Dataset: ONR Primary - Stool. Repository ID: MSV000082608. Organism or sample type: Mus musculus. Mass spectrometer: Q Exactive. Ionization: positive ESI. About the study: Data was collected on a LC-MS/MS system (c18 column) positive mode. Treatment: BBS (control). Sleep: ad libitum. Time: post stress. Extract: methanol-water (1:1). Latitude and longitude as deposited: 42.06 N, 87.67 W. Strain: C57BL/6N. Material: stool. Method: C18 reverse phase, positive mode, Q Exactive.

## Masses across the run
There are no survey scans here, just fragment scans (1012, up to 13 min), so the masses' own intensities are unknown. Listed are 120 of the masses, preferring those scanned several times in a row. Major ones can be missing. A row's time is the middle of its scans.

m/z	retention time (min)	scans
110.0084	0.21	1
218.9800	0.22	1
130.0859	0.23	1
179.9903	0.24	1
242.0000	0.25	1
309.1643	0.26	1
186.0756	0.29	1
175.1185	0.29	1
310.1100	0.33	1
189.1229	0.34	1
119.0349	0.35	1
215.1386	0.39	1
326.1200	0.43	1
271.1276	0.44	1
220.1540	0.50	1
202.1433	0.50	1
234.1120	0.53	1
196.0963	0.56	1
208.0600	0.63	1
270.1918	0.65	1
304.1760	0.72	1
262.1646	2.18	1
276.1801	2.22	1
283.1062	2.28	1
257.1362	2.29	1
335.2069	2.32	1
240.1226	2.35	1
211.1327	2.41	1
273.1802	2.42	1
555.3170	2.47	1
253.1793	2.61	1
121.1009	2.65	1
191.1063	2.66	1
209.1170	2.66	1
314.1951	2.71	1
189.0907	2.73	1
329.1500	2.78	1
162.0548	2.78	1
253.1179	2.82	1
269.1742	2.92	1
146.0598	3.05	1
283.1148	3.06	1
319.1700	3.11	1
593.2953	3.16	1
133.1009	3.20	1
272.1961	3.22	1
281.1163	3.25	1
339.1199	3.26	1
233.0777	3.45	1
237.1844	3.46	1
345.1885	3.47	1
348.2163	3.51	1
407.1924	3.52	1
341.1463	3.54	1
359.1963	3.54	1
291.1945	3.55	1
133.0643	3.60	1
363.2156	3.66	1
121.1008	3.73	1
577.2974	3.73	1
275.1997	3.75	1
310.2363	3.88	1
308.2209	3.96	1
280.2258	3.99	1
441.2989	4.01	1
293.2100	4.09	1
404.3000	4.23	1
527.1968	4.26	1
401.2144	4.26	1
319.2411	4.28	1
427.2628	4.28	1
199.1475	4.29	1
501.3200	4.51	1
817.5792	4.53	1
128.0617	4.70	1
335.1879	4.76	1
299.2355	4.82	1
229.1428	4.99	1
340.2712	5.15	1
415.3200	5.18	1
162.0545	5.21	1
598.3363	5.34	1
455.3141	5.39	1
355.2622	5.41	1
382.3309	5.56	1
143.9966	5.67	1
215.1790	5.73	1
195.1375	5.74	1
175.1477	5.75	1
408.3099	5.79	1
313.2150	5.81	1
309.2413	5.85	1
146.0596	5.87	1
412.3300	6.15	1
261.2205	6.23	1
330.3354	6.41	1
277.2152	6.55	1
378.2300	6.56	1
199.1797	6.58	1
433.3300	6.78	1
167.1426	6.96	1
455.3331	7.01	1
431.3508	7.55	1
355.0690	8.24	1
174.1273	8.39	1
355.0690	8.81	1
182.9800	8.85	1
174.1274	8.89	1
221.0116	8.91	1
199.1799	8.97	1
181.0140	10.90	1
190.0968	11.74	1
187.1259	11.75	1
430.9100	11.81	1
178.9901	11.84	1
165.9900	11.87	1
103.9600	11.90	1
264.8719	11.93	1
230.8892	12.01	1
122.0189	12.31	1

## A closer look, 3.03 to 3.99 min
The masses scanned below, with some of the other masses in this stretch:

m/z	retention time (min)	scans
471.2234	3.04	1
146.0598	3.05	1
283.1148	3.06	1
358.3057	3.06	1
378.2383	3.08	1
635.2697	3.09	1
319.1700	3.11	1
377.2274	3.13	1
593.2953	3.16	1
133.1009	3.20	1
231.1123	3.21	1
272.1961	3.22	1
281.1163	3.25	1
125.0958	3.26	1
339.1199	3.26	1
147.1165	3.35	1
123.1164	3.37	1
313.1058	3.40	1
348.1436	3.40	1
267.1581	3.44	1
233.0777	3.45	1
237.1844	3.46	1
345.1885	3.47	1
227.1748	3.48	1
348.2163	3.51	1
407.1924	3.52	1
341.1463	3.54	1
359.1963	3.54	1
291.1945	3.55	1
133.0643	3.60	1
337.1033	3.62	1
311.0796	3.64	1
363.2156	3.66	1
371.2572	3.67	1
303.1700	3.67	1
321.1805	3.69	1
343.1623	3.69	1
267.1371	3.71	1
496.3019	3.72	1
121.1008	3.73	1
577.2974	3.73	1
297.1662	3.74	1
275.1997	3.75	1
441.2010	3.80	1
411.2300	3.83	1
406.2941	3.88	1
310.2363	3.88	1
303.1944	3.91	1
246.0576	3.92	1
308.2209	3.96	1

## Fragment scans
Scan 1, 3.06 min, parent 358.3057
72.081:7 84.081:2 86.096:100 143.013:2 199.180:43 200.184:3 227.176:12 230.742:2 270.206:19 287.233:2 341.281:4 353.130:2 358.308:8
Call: Ion C19H40N3O3+, likely [M+H]+ of C19H39N3O3; structure open. Confidence 0.71.
Candidates for C19H39N3O3 [M+H]+, with the chance of each: NCCCCNCCCNC(=O)CCCCCCCCCCC(=O)O (in silico) 0.14; something else 0.86
Peak assignments: m/z 358.308 precursor; m/z 270.206 C15H28NO3+ (C4H12N2 lost); m/z 227.176 C12H23N2O2+; m/z 199.180 C11H23N2O+; m/z 86.096 C5H12N+; m/z 72.081 C4H10N+

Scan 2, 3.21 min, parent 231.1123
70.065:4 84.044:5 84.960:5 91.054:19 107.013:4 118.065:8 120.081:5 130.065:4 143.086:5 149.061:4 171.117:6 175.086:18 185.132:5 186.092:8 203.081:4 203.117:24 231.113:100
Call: Ion formula C13H15N2O2+; adduct and structure open. Confidence 0.99.
Peak assignments: m/z 231.113 precursor; m/z 203.117 C12H15N2O+ (CO lost); m/z 203.081 C11H11N2O2+ (C2H4 lost); m/z 186.092 C12H12NO+ (CH3NO lost); m/z 175.086 C10H11N2O+ (C3H4O lost); m/z 143.086 C11H11+ (C2H4N2O2 lost); m/z 130.065 C9H8N+; m/z 120.081 C8H10N+; m/z 118.065 C8H8N+; m/z 91.054 C7H7+; m/z 84.044 C4H6NO+; m/z 70.065 C4H8N+

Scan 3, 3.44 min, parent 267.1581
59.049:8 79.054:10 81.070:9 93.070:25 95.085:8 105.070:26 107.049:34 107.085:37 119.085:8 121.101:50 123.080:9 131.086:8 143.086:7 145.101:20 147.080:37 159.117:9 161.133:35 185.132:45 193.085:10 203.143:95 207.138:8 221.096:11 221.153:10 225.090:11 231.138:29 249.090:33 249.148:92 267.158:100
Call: Ion formula C15H23O4+; adduct and structure open. Confidence 1.00.
Peak assignments: m/z 267.158 precursor; m/z 249.148 C15H21O3+ (H2O lost); m/z 231.138 C15H19O2+ (2 H2O lost); m/z 221.153 C14H21O2+ (CH2O2 lost); m/z 207.138 C13H19O2+ (C2H4O2 lost); m/z 203.143 C14H19O+ (CH2O2 + H2O lost); m/z 193.085 C11H13O3+ (C4H10O lost); m/z 185.132 C14H17+; m/z 161.133 C12H17+; m/z 159.117 C12H15+; m/z 147.080 C10H11O+; m/z 145.101 C11H13+; m/z 143.086 C11H11+; m/z 131.086 C10H11+; m/z 123.080 C8H11O+; m/z 121.101 C9H13+; m/z 119.085 C9H11+; m/z 107.085 C8H11+; m/z 107.049 C7H7O+; m/z 105.070 C8H9+; m/z 95.085 C7H11+; m/z 93.070 C7H9+; m/z 81.070 C6H9+; m/z 79.054 C6H7+; m/z 59.049 C3H7O+

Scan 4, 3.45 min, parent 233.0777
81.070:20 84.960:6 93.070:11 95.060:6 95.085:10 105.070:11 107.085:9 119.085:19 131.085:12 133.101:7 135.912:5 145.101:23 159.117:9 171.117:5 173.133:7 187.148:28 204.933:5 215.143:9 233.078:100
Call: Ion C11H14NaO4+, likely [M+Na]+ of C11H14O4; structure open. Confidence 0.81.
Candidates for C11H14O4 [M+Na]+, with the chance of each: COc1ccc(CCC(=O)O)cc1OC 0.13; something else 0.87
Peak assignments: m/z 233.078 precursor; m/z 131.085 C10H11+; m/z 119.085 C9H11+; m/z 107.085 C8H11+; m/z 105.070 C8H9+; m/z 95.085 C7H11+; m/z 93.070 C7H9+; m/z 81.070 C6H9+

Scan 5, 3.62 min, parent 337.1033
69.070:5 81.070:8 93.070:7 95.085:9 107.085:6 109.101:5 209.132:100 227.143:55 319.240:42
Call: Best ion formula, uncertain: C18H18NaO5+. Confidence 0.62.
Peak assignments: m/z 209.132 C16H17+; m/z 109.101 C8H13+; m/z 107.085 C8H11+; m/z 95.085 C7H11+; m/z 93.070 C7H9+; m/z 81.070 C6H9+; m/z 69.070 C5H9+

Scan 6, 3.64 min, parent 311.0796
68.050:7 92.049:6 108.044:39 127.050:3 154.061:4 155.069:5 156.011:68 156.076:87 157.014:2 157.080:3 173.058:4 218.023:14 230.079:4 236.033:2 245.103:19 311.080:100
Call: [M+H]+, C12H14N4O4S, COc1cc(NS(=O)(=O)c2ccc(N)cc2)nc(OC)n1, Sulfadimethoxine [level 2] Ambiguous: Sulfadoxine (COc1ncnc(NS(=O)(=O)c2ccc(N)cc2)c1OC) fits too.
Peak assignments: m/z 311.080 precursor; m/z 245.103 C12H13N4O2+ (H2O2S lost); m/z 218.023 C6H8N3O4S+ (C6H7N lost); m/z 156.076 C6H10N3O2+; m/z 156.011 C6H6NO2S+; m/z 154.061 C6H8N3O2+; m/z 127.050 C5H7N2O2+; m/z 108.044 C6H6NO+; m/z 92.049 C6H6N+

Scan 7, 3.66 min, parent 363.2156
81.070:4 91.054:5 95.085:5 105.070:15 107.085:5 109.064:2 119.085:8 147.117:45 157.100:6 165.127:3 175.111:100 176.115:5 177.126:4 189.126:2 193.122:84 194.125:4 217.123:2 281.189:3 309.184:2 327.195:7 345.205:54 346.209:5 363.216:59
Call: Ion formula C21H31O5+; adduct and structure open. Confidence 1.00.
Peak assignments: m/z 363.216 precursor; m/z 345.205 C21H29O4+ (H2O lost); m/z 327.195 C21H27O3+ (2 H2O lost); m/z 193.122 C12H17O2+; m/z 177.126 C12H17O+; m/z 175.111 C12H15O+; m/z 157.100 C12H13+; m/z 147.117 C11H15+; m/z 119.085 C9H11+; m/z 107.085 C8H11+; m/z 105.070 C8H9+; m/z 95.085 C7H11+; m/z 91.054 C7H7+; m/z 81.070 C6H9+

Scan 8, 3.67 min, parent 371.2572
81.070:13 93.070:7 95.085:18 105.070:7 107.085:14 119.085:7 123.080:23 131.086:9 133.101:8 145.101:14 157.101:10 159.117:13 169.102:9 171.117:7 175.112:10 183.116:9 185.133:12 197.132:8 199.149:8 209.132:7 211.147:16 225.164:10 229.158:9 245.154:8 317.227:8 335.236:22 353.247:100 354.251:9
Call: Ion formula C24H35O3+; adduct and structure open. Confidence 1.00. Likely class: Steroids and steroid derivatives.
Peak assignments: m/z 353.247 C24H33O2+ (H2O lost); m/z 335.236 C24H31O+ (2 H2O lost); m/z 317.227 C24H29+ (3 H2O lost); m/z 245.154 C16H21O2+; m/z 229.158 C16H21O+; m/z 225.164 C17H21+; m/z 211.147 C16H19+; m/z 209.132 C16H17+; m/z 199.149 C15H19+; m/z 197.132 C15H17+; m/z 185.133 C14H17+; m/z 183.116 C14H15+; m/z 175.112 C12H15O+; m/z 171.117 C13H15+; m/z 169.102 C13H13+; m/z 159.117 C12H15+; m/z 157.101 C12H13+; m/z 145.101 C11H13+; m/z 133.101 C10H13+; m/z 131.086 C10H11+; m/z 123.080 C8H11O+; m/z 119.085 C9H11+; m/z 107.085 C8H11+; m/z 105.070 C8H9+; m/z 95.085 C7H11+; m/z 93.070 C7H9+; m/z 81.070 C6H9+

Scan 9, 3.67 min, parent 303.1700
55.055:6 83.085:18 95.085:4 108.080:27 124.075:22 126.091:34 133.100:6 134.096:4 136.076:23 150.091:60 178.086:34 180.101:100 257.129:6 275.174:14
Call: Ion formula C17H23N2O3+; adduct and structure open. Confidence 0.98.
Peak assignments: m/z 275.174 C16H23N2O2+ (CO lost); m/z 257.129 C15H17N2O2+ (C2H6O lost); m/z 180.101 C10H14NO2+; m/z 178.086 C10H12NO2+; m/z 150.091 C9H12NO+; m/z 136.076 C8H10NO+; m/z 133.100 C10H13+; m/z 126.091 C7H12NO+; m/z 124.075 C7H10NO+; m/z 108.080 C7H10N+; m/z 83.085 C6H11+; m/z 55.055 C4H7+

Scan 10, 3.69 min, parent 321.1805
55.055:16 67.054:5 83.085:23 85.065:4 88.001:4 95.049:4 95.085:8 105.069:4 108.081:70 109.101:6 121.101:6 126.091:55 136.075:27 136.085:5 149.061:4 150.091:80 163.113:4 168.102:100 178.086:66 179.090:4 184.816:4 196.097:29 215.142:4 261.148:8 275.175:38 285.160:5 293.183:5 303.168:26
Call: Ion C17H25N2O4+, likely [M+H]+ of C17H24N2O4; structure open. Confidence 0.90.
Peak assignments: m/z 285.160 C17H21N2O2+ (2 H2O lost); m/z 275.175 C16H23N2O2+ (CH2O2 lost); m/z 261.148 C16H21O3+ (CH4N2O lost); m/z 215.142 C15H19O+; m/z 196.097 C10H14NO3+; m/z 178.086 C10H12NO2+; m/z 168.102 C9H14NO2+; m/z 150.091 C9H12NO+; m/z 136.075 C8H10NO+; m/z 126.091 C7H12NO+; m/z 121.101 C9H13+; m/z 109.101 C8H13+; m/z 108.081 C7H10N+; m/z 105.069 C8H9+; m/z 95.085 C7H11+; m/z 95.049 C6H7O+; m/z 83.085 C6H11+; m/z 67.054 C5H7+; m/z 55.055 C4H7+

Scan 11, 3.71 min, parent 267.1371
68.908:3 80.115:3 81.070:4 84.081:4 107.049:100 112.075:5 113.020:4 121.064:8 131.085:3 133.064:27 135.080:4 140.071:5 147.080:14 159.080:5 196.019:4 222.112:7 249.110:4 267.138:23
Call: Ion formula C18H19O2+; adduct and structure open. Confidence 1.00.
Peak assignments: m/z 267.138 precursor; m/z 159.080 C11H11O+; m/z 147.080 C10H11O+; m/z 133.064 C9H9O+; m/z 121.064 C8H9O+; m/z 107.049 C7H7O+; m/z 81.070 C6H9+

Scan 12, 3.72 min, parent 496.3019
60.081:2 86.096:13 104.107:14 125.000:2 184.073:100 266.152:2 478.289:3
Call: [M+H]+ of PC 15:0, C23H46NO8P. Confidence 0.94.
Peak assignments: m/z 184.073 C5H15NO4P+; m/z 104.107 C5H14NO+; m/z 86.096 C5H12N+

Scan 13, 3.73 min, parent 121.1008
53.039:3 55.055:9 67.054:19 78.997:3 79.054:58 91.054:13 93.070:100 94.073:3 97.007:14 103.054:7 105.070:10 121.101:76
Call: Ion formula C9H13+; adduct and structure open. Possibly formed in the source. Confidence 1.00.
Peak assignments: m/z 121.101 precursor; m/z 105.070 C8H9+ (CH4 lost); m/z 93.070 C7H9+ (C2H4 lost); m/z 91.054 C7H7+ (C2H6 lost); m/z 79.054 C6H7+ (C3H6 lost); m/z 67.054 C5H7+ (C4H6 lost); m/z 55.055 C4H7+ (C5H6 lost)

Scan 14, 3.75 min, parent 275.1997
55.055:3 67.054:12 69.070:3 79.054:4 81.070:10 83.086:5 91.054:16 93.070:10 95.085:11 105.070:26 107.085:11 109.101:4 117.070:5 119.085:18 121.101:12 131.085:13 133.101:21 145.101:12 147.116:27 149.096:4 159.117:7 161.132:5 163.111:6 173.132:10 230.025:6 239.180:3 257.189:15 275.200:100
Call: Ion formula C18H27O2+; adduct and structure open. Confidence 1.00. Likely class: Fatty Acyls.
Peak assignments: m/z 275.200 precursor; m/z 257.189 C18H25O+ (H2O lost); m/z 239.180 C18H23+ (2 H2O lost); m/z 173.132 C13H17+; m/z 163.111 C11H15O+; m/z 161.132 C12H17+; m/z 159.117 C12H15+; m/z 149.096 C10H13O+; m/z 147.116 C11H15+; m/z 145.101 C11H13+; m/z 133.101 C10H13+; m/z 131.085 C10H11+; m/z 121.101 C9H13+; m/z 119.085 C9H11+; m/z 117.070 C9H9+; m/z 109.101 C8H13+; m/z 107.085 C8H11+; m/z 105.070 C8H9+; m/z 95.085 C7H11+; m/z 93.070 C7H9+; m/z 91.054 C7H7+; m/z 83.086 C6H11+; m/z 81.070 C6H9+; m/z 79.054 C6H7+; m/z 69.070 C5H9+; m/z 67.054 C5H7+; m/z 55.055 C4H7+

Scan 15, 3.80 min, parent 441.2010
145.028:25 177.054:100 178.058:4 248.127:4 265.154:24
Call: Level 2: Diferuloyl putrescine | C24H28N2O6 | [M+H]+ | COc1cc(C=CC(=O)NCCCCNC(=O)C=Cc2ccc(O)c(OC)c2)ccc1O.
Peak assignments: m/z 265.154 C14H21N2O3+; m/z 248.127 C14H18NO3+; m/z 177.054 C10H9O3+ feruloyl acylium; m/z 145.028 C9H5O2+

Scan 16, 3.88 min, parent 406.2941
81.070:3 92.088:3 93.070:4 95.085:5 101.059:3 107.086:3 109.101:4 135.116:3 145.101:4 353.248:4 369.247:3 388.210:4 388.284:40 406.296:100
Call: Ion C24H40NO4+, likely [M+H]+ of C24H39NO4; structure open. Confidence 0.82.
Candidates for C24H39NO4 [M+H]+, with the chance of each: CC(CCC(=O)O)C1CCC2C3NC(=O)CC4CC(O)CCC4(C)C3CCC12C 0.14; CC(CCC(=O)O)C1CCC2C3C(=NO)CC4CC(O)CCC4(C)C3CCC12C 0.10; CC(CCC(=O)O)C1CCC2C3CCC4CC(O)CCC4(C)C3CC(=O)NC12C 0.04; something else 0.72
Peak assignments: m/z 406.296 precursor; m/z 388.284 C24H38NO3+ (H2O lost); m/z 353.248 C24H33O2+ (2 H2O + NH3 lost); m/z 145.101 C11H13+; m/z 135.116 C10H15+; m/z 109.101 C8H13+; m/z 107.086 C8H11+; m/z 101.059 C5H9O2+; m/z 95.085 C7H11+; m/z 93.070 C7H9+; m/z 81.070 C6H9+

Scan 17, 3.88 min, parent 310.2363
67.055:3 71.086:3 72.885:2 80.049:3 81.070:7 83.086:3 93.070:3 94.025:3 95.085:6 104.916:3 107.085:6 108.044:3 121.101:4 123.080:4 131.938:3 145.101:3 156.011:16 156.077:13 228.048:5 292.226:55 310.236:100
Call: Best ion formula, uncertain: C18H32NO3+. This ion alone may not settle the call. Confidence 0.53.
Peak assignments: m/z 310.236 precursor; m/z 292.226 C18H30NO2+ (H2O lost); m/z 145.101 C11H13+; m/z 123.080 C8H11O+; m/z 121.101 C9H13+; m/z 108.044 C6H6NO+; m/z 107.085 C8H11+; m/z 95.085 C7H11+; m/z 93.070 C7H9+; m/z 83.086 C6H11+; m/z 81.070 C6H9+; m/z 80.049 C5H6N+; m/z 71.086 C5H11+; m/z 67.055 C5H7+

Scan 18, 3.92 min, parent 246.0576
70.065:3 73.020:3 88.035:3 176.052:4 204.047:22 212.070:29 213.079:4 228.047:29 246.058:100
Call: Ion C13H12NO2S+, likely [M+H]+ of C13H11NO2S; structure open. Confidence 0.94.
Peak assignments: m/z 246.058 precursor; m/z 228.047 C13H10NOS+ (H2O lost); m/z 213.079 C13H11NO2+•; m/z 212.070 C13H10NO2+ (H2S lost); m/z 204.047 C11H10NOS+ (C2H2O lost); m/z 176.052 C10H10NS+ (C3H2O2 lost)

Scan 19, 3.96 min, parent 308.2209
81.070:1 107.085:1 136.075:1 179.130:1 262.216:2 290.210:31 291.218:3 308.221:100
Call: Ion C18H30NO3+, likely [M+H]+ of C18H29NO3; structure open. Confidence 0.99.
Candidates for C18H29NO3 [M+H]+, with the chance of each: 1-hydroxy-12-(5-hydroxy-6-methylpyridin-2-yl)dodecan-6-one, Cc1nc(CCCCCCC(=O)CCCCCO)ccc1O 0.06; 12-(4-hydroxyanilino)dodecanoic acid, O=C(O)CCCCCCCCCCCNc1ccc(O)cc1 0.04; O=C(O)CC1(CN2CC3(CCCCC3)CC2=O)CCCCC1 0.03; something else 0.87
Peak assignments: m/z 308.221 precursor; m/z 291.218 C18H29NO2+•; m/z 290.210 C18H28NO2+ (H2O lost); m/z 262.216 C17H28NO+ (CH2O2 lost)

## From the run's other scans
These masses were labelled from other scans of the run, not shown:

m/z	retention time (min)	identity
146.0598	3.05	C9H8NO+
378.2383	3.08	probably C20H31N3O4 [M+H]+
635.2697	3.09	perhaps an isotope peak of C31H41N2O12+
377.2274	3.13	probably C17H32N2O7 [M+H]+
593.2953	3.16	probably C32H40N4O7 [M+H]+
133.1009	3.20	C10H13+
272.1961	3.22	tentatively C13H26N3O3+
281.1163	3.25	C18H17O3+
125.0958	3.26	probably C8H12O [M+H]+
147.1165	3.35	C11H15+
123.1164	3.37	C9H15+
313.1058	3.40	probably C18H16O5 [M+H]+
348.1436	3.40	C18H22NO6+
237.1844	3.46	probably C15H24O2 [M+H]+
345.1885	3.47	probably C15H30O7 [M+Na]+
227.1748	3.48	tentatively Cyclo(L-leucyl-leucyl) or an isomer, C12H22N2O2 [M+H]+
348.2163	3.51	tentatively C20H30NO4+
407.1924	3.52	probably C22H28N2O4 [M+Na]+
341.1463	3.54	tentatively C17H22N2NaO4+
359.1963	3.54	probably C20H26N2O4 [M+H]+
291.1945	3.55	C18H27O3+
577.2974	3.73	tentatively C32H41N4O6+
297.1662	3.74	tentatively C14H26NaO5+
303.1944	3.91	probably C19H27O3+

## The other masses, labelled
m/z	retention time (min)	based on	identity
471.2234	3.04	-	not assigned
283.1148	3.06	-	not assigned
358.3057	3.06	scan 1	probably C19H39N3O3 [M+H]+
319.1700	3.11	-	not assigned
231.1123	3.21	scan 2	C13H15N2O2+
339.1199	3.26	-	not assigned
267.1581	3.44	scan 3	C15H23O4+
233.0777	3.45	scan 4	probably C11H14O4 [M+Na]+
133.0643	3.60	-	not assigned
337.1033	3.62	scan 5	tentatively C18H18NaO5+
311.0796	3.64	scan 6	putatively Sulfadimethoxine or an isomer, C12H14N4O4S [M+H]+, often an added standard
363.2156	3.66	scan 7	C21H31O5+
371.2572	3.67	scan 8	C24H35O3+
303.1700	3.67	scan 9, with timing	probably [M+H-H2O]+ of the molecule that gives 321.1805 (C17H24N2O4)
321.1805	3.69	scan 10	probably C17H24N2O4 [M+H]+
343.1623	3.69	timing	probably [M+Na]+ of the molecule that gives 321.1805 (C17H24N2O4)
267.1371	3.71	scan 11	C18H19O2+
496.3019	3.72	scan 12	PC 15:0, C23H46NO8P [M+H]+
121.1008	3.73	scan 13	C9H13+
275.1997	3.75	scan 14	C18H27O2+
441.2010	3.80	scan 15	putatively Diferuloyl putrescine, C24H28N2O6 [M+H]+
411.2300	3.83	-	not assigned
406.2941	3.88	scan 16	probably C24H39NO4 [M+H]+
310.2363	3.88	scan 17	tentatively C18H32NO3+
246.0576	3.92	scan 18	probably C13H11NO2S [M+H]+
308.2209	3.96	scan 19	probably C18H29NO3 [M+H]+

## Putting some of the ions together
- At 3.69 min, 3 masses probably come from one molecule, C17H24N2O4: 321.1805 [M+H]+, 343.1623 [M+Na]+ and 303.1700 [M+H-H2O]+.